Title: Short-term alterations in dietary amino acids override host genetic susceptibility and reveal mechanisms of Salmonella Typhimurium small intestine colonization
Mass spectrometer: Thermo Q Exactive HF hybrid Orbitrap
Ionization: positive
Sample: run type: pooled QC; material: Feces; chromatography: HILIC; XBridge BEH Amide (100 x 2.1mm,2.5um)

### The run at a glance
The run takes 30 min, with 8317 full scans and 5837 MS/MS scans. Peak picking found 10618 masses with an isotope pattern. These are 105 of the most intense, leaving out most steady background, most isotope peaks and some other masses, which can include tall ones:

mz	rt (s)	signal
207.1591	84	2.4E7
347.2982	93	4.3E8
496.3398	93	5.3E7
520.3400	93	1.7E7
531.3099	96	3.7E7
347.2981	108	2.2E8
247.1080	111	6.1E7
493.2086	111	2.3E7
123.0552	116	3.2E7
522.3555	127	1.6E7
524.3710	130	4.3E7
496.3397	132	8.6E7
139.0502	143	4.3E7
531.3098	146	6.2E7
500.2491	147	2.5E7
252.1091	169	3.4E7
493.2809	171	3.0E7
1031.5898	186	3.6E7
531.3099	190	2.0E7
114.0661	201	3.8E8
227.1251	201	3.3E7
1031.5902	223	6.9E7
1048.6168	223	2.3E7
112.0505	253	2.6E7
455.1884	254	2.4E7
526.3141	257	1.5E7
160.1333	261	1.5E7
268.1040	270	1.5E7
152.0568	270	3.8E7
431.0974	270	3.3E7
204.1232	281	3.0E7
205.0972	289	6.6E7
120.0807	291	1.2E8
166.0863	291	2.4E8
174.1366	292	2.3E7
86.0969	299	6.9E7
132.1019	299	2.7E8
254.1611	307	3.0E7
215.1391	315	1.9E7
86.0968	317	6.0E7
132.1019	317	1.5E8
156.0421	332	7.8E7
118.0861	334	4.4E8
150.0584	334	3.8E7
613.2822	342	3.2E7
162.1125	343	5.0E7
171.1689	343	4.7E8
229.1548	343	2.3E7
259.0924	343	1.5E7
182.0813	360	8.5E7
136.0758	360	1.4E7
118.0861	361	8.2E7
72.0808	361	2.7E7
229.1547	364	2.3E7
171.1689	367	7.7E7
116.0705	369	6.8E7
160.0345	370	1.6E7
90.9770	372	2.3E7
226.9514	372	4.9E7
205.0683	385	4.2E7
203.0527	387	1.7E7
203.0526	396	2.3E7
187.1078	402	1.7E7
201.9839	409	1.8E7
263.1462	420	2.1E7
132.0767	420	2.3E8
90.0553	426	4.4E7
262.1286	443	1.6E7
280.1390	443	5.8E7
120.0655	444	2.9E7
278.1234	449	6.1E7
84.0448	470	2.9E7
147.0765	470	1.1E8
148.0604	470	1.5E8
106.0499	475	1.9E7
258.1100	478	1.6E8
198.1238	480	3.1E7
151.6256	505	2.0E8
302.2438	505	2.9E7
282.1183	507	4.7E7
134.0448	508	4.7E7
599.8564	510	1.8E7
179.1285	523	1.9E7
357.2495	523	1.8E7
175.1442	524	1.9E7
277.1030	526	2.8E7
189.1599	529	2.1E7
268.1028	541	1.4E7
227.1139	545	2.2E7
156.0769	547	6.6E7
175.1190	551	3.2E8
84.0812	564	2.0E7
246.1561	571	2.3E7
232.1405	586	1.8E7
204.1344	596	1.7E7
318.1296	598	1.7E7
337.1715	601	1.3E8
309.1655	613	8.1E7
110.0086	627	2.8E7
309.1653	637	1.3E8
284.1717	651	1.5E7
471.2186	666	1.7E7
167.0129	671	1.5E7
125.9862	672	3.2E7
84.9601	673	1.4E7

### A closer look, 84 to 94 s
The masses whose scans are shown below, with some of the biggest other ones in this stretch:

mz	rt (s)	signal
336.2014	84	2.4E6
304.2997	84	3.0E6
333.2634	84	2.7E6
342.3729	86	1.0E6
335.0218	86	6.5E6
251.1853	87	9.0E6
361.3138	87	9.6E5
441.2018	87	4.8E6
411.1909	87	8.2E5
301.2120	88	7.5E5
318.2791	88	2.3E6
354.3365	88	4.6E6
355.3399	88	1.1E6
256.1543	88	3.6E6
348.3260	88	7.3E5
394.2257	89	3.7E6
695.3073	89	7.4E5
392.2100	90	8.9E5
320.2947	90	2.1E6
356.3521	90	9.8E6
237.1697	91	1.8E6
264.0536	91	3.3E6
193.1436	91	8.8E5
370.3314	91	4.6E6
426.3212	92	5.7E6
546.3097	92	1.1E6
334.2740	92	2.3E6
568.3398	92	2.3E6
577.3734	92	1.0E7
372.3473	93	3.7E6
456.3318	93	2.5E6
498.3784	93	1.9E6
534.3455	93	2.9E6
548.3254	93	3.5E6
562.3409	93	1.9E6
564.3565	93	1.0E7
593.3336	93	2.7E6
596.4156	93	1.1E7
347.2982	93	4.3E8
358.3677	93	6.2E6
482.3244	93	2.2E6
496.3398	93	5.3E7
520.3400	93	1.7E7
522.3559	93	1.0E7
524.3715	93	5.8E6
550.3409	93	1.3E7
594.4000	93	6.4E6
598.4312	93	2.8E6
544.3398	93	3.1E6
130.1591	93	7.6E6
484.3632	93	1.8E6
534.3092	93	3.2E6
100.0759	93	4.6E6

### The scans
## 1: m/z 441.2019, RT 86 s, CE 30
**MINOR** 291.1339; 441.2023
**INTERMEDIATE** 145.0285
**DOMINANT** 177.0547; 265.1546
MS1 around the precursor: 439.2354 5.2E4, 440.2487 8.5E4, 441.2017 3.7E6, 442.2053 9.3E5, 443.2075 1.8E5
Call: C24H28N2O6, [M+H]+: Diferuloyl putrescine or an isomer (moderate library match). COc1cc(C=CC(=O)NCCCCNC(=O)C=Cc2ccc(O)c(OC)c2)ccc1O. Class: Phenols.
Peaks: 441.2023: precursor | 291.1339: C15H19N2O4+ | 265.1546: C14H21N2O3+ | 177.0547: C10H9O3+ | 145.0285: C9H5O2+

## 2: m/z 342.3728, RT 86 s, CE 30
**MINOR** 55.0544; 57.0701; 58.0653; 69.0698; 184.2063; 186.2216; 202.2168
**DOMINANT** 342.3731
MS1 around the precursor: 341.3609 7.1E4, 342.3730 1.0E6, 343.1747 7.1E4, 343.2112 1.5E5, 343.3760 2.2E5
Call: The ion is C22H48NO+.
Peaks: 342.3731: precursor | 202.2168: C12H28NO+ | 186.2216: C12H28N+ | 184.2063: C12H26N+ | 69.0698: C5H9+ | 58.0653: C3H8N+ | 57.0701: C4H9+ | 55.0544: C4H7+

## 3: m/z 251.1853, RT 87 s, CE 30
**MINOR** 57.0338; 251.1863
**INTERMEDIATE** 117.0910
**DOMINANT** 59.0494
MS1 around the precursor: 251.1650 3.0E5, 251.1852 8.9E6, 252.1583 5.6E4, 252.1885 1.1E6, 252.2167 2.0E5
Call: Tentatively Tetrapropylene glycol, CC(O)COC(C)COC(C)COC(C)CO (C12H26O5, [M+H]+). Likely class: Organooxygen compounds.
Peaks: 251.1863: precursor | 117.0910: C6H13O2+ | 59.0494: C3H7O+ | 57.0338: C3H5O+
Ranked candidates for C12H26O5 [M+H]+: Tetrapropylene glycol, CC(O)COC(C)COC(C)COC(C)CO, p=0.54 | CC(O)COCC(C)OC(C)COCC(C)O, p=0.07 | 1-[2-[2-(2-hydroxypropoxy)propoxy]propoxy]propan-2-ol, CC(O)COCC(C)OCC(C)OCC(C)O, p=0.06 | 3-[3-[3-(3-hydroxypropoxy)propoxy]propoxy]propan-1-ol, OCCCOCCCOCCCOCCCO, p=0.04 | not listed, p=0.29

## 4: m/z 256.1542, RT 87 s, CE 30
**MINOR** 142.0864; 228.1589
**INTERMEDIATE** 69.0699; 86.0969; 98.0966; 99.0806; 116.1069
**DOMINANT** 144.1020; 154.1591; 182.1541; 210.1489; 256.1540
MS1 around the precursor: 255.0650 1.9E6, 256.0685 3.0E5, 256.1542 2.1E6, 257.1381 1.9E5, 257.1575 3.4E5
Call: Tentative composition C13H22NO4+. Likely class: Carboxylic acids and derivatives.
Peaks: 256.1540: precursor | 228.1589: C12H22NO3+ (CO lost) | 210.1489: C12H20NO2+ (CH2O2 lost) | 182.1541: C11H20NO+ (C2H2O3 lost) | 154.1591: C10H20N+ | 144.1020: C7H14NO2+ | 142.0864: C7H12NO2+ | 116.1069: C6H14NO+ | 99.0806: C6H11O+ | 98.0966: C6H12N+ | 86.0969: C5H12N+ | 69.0699: C5H9+

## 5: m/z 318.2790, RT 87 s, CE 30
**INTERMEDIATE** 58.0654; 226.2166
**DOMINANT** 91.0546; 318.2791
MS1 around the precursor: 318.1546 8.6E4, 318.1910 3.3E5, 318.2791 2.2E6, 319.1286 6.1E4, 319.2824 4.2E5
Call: The ion is C21H36NO+. Likely class: Benzene and substituted derivatives.
Peaks: 318.2791: precursor | 226.2166: C14H28NO+ (C7H8 lost) | 91.0546: C7H7+ | 58.0654: C3H8N+

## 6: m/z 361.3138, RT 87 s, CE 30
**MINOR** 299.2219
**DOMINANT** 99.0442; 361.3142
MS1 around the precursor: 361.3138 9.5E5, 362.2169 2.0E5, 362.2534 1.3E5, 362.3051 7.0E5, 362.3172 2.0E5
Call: Fragments with one fitting formula: 99.0442 C5H7O2+. Tentative formulas, best first: C21H45O2S+ 0.76. If right, neutral C21H44O2S, [M+H]+. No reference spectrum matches.

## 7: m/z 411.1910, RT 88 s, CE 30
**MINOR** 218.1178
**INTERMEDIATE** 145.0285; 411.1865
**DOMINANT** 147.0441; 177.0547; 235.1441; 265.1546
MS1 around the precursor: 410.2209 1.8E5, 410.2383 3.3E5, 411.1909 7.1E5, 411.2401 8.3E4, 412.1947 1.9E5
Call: [M+H]+ of C23H26N2O5, probably COc1cc(C=CC(=O)NCCCCNC(=O)C=Cc2ccc(O)cc2)ccc1O. Likely class: Cinnamic acids and derivatives.
Peaks: 265.1546: C14H21N2O3+ | 235.1441: C13H19N2O2+ | 218.1178: C13H16NO2+ | 177.0547: C10H9O3+ feruloyl acylium | 147.0441: C9H7O2+ coumaroyl acylium | 145.0285: C9H5O2+
Ranked candidates for C23H26N2O5 [M+H]+: COc1cc(C=CC(=O)NCCCCNC(=O)C=Cc2ccc(O)cc2)ccc1O, p=0.71 | Coumaroyl feruloylputrescine, COc1cc(C=CC(=O)N(CCCCN)C(=O)C=Cc2ccc(O)cc2)ccc1O, p=0.04 | not listed, p=0.25

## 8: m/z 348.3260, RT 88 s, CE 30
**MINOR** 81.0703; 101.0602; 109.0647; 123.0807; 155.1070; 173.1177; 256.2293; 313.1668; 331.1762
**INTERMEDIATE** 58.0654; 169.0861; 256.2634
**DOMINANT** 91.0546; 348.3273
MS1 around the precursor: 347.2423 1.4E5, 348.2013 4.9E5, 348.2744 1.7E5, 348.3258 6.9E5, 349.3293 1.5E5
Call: Likely formula C23H42NO ([M]+, ion C23H42NO+). Likely class: Benzene and substituted derivatives.
Peaks: 348.3273: precursor | 256.2634: C16H34NO+ (C7H8 lost) | 123.0807: C8H11O+ | 109.0647: C7H9O+ | 91.0546: C7H7+ | 81.0703: C6H9+ | 58.0654: C3H8N+
Ranked candidates for C23H42NO [M]+: C[N+](C)(CCCCCCCCCCCCCCO)Cc1ccccc1 (in silico), p=0.18 | not listed, p=0.82

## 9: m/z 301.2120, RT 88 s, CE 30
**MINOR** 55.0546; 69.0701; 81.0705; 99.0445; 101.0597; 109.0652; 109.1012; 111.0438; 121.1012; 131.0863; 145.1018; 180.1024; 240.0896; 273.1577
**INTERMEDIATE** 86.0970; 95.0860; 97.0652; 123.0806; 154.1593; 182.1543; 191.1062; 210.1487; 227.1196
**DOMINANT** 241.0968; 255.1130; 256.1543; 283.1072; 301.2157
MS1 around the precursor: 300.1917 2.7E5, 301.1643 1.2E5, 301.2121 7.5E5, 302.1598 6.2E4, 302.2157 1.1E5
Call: Tentative composition C15H29N2O4+. This spectrum alone may not be enough to confirm it.

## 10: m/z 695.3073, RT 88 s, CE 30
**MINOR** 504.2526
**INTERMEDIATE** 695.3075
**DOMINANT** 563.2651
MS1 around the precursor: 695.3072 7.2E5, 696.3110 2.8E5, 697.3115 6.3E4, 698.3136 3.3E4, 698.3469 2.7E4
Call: Mass differences fit C5H8O4 to 563.2651. Tentative formulas, best first: C39H43N4O8+ 0.13; C33H52NaO12S+ 0.09. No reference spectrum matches.

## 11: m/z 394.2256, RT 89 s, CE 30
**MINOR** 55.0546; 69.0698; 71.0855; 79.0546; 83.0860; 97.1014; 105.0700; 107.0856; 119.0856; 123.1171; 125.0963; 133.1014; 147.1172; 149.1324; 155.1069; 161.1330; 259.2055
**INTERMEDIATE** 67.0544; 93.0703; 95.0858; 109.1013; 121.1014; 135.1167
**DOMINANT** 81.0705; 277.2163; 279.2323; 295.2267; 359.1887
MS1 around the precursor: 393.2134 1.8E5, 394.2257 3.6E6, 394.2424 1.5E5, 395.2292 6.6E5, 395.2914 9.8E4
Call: Likely formula C18H32O6S ([M+NH4]+, ion C18H36NO6S+). Likely class: Fatty Acyls.
Peaks: 359.1887: C18H31O5S+ (H2O + NH3 lost) | 295.2267: C18H31O3+ | 161.1330: C12H17+ | 155.1069: C9H15O2+ | 149.1324: C11H17+ | 147.1172: C11H15+ | 135.1167: C10H15+ | 133.1014: C10H13+ | 125.0963: C8H13O+ | 123.1171: C9H15+ | 121.1014: C9H13+ | 119.0856: C9H11+ | 109.1013: C8H13+ | 107.0856: C8H11+ | 105.0700: C8H9+ | 97.1014: C7H13+ | 95.0858: C7H11+ | 93.0703: C7H9+ | 83.0860: C6H11+ | 81.0705: C6H9+ | 79.0546: C6H7+ | 71.0855: C5H11+ | 69.0698: C5H9+ | 67.0544: C5H7+ | 55.0546: C4H7+

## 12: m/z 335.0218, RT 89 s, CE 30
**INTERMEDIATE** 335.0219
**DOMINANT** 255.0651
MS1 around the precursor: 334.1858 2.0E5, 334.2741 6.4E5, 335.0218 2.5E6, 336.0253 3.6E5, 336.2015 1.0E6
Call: Likely formula C15H10O7S ([M+H]+, ion C15H11O7S+). Likely class: Isoflavonoids.
Peaks: 335.0219: precursor | 255.0651: C15H11O4+ (SO3 lost)
Ranked candidates for C15H10O7S [M+H]+: [3-(4-hydroxyphenyl)-4-oxochromen-7-yl] hydrogen sulfate, O=c1c(-c2ccc(O)cc2)coc2cc(OS(=O)(=O)O)ccc12, p=0.19 | Daidzein 4'-sulfate, O=c1c(-c2ccc(OS(=O)(=O)O)cc2)coc2cc(O)ccc12, p=0.12 | not listed, p=0.69

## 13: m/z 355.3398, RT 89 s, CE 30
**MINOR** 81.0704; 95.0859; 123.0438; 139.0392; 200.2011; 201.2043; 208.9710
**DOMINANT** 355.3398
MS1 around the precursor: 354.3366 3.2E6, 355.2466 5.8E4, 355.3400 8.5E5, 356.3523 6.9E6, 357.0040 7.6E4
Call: Fragments with one fitting formula: 139.0392 C7H7O3+, 123.0438 C7H7O2+, 95.0859 C7H11+, 81.0704 C6H9+. No formula scored well. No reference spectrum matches.

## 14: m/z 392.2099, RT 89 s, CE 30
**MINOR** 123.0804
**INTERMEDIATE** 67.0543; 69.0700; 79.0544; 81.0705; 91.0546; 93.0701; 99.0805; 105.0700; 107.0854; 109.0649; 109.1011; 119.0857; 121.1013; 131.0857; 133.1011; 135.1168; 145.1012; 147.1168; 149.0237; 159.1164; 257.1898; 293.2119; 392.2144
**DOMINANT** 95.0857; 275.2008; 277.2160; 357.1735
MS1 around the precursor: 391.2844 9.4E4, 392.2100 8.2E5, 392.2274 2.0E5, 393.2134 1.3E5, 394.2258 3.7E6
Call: Likely formula C18H30O6S ([M+NH4]+, ion C18H34NO6S+).
Peaks: 392.2144: precursor | 357.1735: C18H29O5S+ (H2O + NH3 lost) | 293.2119: C18H29O3+ | 159.1164: C12H15+ | 149.0237: C8H5O3+ | 147.1168: C11H15+ | 145.1012: C11H13+ | 135.1168: C10H15+ | 133.1011: C10H13+ | 131.0857: C10H11+ | 123.0804: C8H11O+ | 121.1013: C9H13+ | 119.0857: C9H11+ | 109.1011: C8H13+ | 109.0649: C7H9O+ | 107.0854: C8H11+ | 105.0700: C8H9+ | 99.0805: C6H11O+ | 95.0857: C7H11+ | 93.0701: C7H9+ | 91.0546: C7H7+ | 81.0705: C6H9+ | 79.0544: C6H7+ | 69.0700: C5H9+ | 67.0543: C5H7+

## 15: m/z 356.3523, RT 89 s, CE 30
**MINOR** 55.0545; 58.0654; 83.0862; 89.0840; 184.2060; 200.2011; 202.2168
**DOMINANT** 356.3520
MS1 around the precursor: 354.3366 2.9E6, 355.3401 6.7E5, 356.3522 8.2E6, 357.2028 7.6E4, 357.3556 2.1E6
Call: Tentative composition C22H46NO2+.
Peaks: 356.3520: precursor | 202.2168: C12H28NO+ | 200.2011: C12H26NO+ | 184.2060: C12H26N+ | 83.0862: C6H11+ | 58.0654: C3H8N+ | 55.0545: C4H7+

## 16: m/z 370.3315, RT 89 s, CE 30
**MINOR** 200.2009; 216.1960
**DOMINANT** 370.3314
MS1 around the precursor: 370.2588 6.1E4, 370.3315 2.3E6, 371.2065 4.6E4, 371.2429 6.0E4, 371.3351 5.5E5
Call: The ion is C22H44NO3+.
Peaks: 370.3314: precursor | 216.1960: C12H26NO2+ | 200.2009: C12H26NO+

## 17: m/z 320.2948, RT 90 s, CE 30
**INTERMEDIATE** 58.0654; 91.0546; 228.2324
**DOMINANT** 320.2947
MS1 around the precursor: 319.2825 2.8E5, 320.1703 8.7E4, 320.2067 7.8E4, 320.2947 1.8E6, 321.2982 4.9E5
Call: Likely formula C21H38NO ([M]+, ion C21H38NO+). Likely class: Benzene and substituted derivatives.
Peaks: 320.2947: precursor | 228.2324: C14H30NO+ (C7H8 lost) | 91.0546: C7H7+ | 58.0654: C3H8N+
Ranked candidates for C21H38NO [M]+: benzyl-(12-hydroxydodecyl)-dimethylazanium, C[N+](C)(CCCCCCCCCCCCO)Cc1ccccc1, p=0.48 | benzyl-(2-hydroxydodecyl)-dimethylazanium, CCCCCCCCCCC(O)C[N+](C)(C)Cc1ccccc1, p=0.12 | benzyl-(11-hydroxydodecyl)-dimethylazanium, CC(O)CCCCCCCCCC[N+](C)(C)Cc1ccccc1, p=0.10 | not listed, p=0.30

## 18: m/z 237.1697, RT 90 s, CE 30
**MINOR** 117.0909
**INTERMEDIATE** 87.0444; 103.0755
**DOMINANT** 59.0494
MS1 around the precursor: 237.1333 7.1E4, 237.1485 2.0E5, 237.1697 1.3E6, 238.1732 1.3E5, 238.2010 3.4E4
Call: Likely formula C11H24O5 ([M+H]+, ion C11H25O5+). Likely class: Organooxygen compounds.
Peaks: 117.0909: C6H13O2+ | 103.0755: C5H11O2+ | 87.0444: C4H7O2+ | 59.0494: C3H7O+

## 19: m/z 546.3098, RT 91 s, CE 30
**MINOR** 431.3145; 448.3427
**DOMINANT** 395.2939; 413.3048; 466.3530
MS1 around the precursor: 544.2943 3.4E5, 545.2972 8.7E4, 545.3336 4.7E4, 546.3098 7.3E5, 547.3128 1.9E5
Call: Tentative composition C27H48NO8S+.

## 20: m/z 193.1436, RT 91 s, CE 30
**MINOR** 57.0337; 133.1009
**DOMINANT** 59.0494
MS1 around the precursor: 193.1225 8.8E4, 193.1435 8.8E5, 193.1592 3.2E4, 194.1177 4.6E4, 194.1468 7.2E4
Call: Likely formula C9H20O4 ([M+H]+, ion C9H21O4+). Likely class: Organooxygen compounds.
Peaks: 59.0494: C3H7O+ | 57.0337: C3H5O+
Ranked candidates for C9H20O4 [M+H]+: 2-[2-(2-hydroxypropoxy)propoxy]propan-1-ol, CC(O)COC(C)COC(C)CO, p=0.19 | 1-[2-(2-hydroxypropoxy)propoxy]propan-2-ol, CC(O)COCC(C)OCC(C)O, p=0.10 | 3-[3-(3-hydroxypropoxy)propoxy]propan-1-ol, OCCCOCCCOCCCO, p=0.07 | not listed, p=0.64

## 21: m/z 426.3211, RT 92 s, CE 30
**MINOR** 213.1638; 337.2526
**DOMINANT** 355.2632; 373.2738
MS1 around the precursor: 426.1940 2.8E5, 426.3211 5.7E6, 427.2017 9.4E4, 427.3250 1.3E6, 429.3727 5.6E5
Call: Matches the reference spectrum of cholic acid. Formula C24H40O5, ion [M+NH4]+, structure C1CC(C(C)CCC(=O)O)C2(C)C(O)CC3C(C(O)CC4CC(O)CCC43C)C12. Belongs to Steroids and steroid derivatives.
Peaks: 373.2738: C24H37O3+ (2 H2O + NH3 lost) | 355.2632: C24H35O2+ | 337.2526: C24H33O+ | 213.1638: C16H21+

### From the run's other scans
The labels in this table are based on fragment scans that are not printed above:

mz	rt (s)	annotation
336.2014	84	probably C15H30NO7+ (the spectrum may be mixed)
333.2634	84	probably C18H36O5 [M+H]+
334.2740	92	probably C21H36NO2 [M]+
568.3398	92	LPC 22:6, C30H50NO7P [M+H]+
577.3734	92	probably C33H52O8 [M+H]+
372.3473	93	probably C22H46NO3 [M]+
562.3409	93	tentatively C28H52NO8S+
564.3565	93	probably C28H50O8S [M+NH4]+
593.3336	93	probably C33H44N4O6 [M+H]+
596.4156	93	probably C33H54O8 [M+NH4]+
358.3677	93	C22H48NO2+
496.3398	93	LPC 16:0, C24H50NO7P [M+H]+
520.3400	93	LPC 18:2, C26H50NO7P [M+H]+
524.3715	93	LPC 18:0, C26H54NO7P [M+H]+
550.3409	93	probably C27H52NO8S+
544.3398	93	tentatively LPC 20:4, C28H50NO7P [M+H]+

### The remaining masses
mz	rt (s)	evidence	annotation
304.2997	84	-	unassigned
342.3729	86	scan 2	C22H48NO+
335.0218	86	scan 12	probably C15H10O7S [M+H]+
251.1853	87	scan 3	tentatively Tetrapropylene glycol, C12H26O5 [M+H]+, usually a lab contaminant
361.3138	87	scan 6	unassigned
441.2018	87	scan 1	tentatively Diferuloyl putrescine or an isomer, C24H28N2O6 [M+H]+
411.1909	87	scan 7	likely COc1cc(C=CC(=O)NCCCCNC(=O)C=Cc2ccc(O)cc2)ccc1O, C23H26N2O5 [M+H]+
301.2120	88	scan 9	tentatively C15H29N2O4+
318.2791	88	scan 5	C21H36NO+
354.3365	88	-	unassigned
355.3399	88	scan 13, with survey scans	probably an isotope peak of 354.3365
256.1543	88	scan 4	tentatively C13H22NO4+
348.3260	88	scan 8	probably C23H42NO [M]+
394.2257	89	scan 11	probably C18H32O6S [M+NH4]+
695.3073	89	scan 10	unassigned
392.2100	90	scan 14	probably C18H30O6S [M+NH4]+
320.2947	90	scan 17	probably C21H38NO [M]+
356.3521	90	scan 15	tentatively C22H46NO2+
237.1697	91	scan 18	probably C11H24O5 [M+H]+
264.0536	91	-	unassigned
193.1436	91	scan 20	probably C9H20O4 [M+H]+
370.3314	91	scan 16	C22H44NO3+
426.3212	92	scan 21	putatively cholic acid, C24H40O5 [M+NH4]+
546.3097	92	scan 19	tentatively C27H48NO8S+
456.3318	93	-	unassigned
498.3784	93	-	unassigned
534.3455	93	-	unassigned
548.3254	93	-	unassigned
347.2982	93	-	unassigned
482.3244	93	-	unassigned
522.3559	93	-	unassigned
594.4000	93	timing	probably [M+NH4]+ of the molecule that gives 577.3734 (C33H52O8)
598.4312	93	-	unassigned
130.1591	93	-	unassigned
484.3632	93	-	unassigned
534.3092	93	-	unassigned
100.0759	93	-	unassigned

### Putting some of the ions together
- At 92 s, 2 masses probably come from one molecule, C33H52O8: 577.3734 [M+H]+ and 594.4000 [M+NH4]+.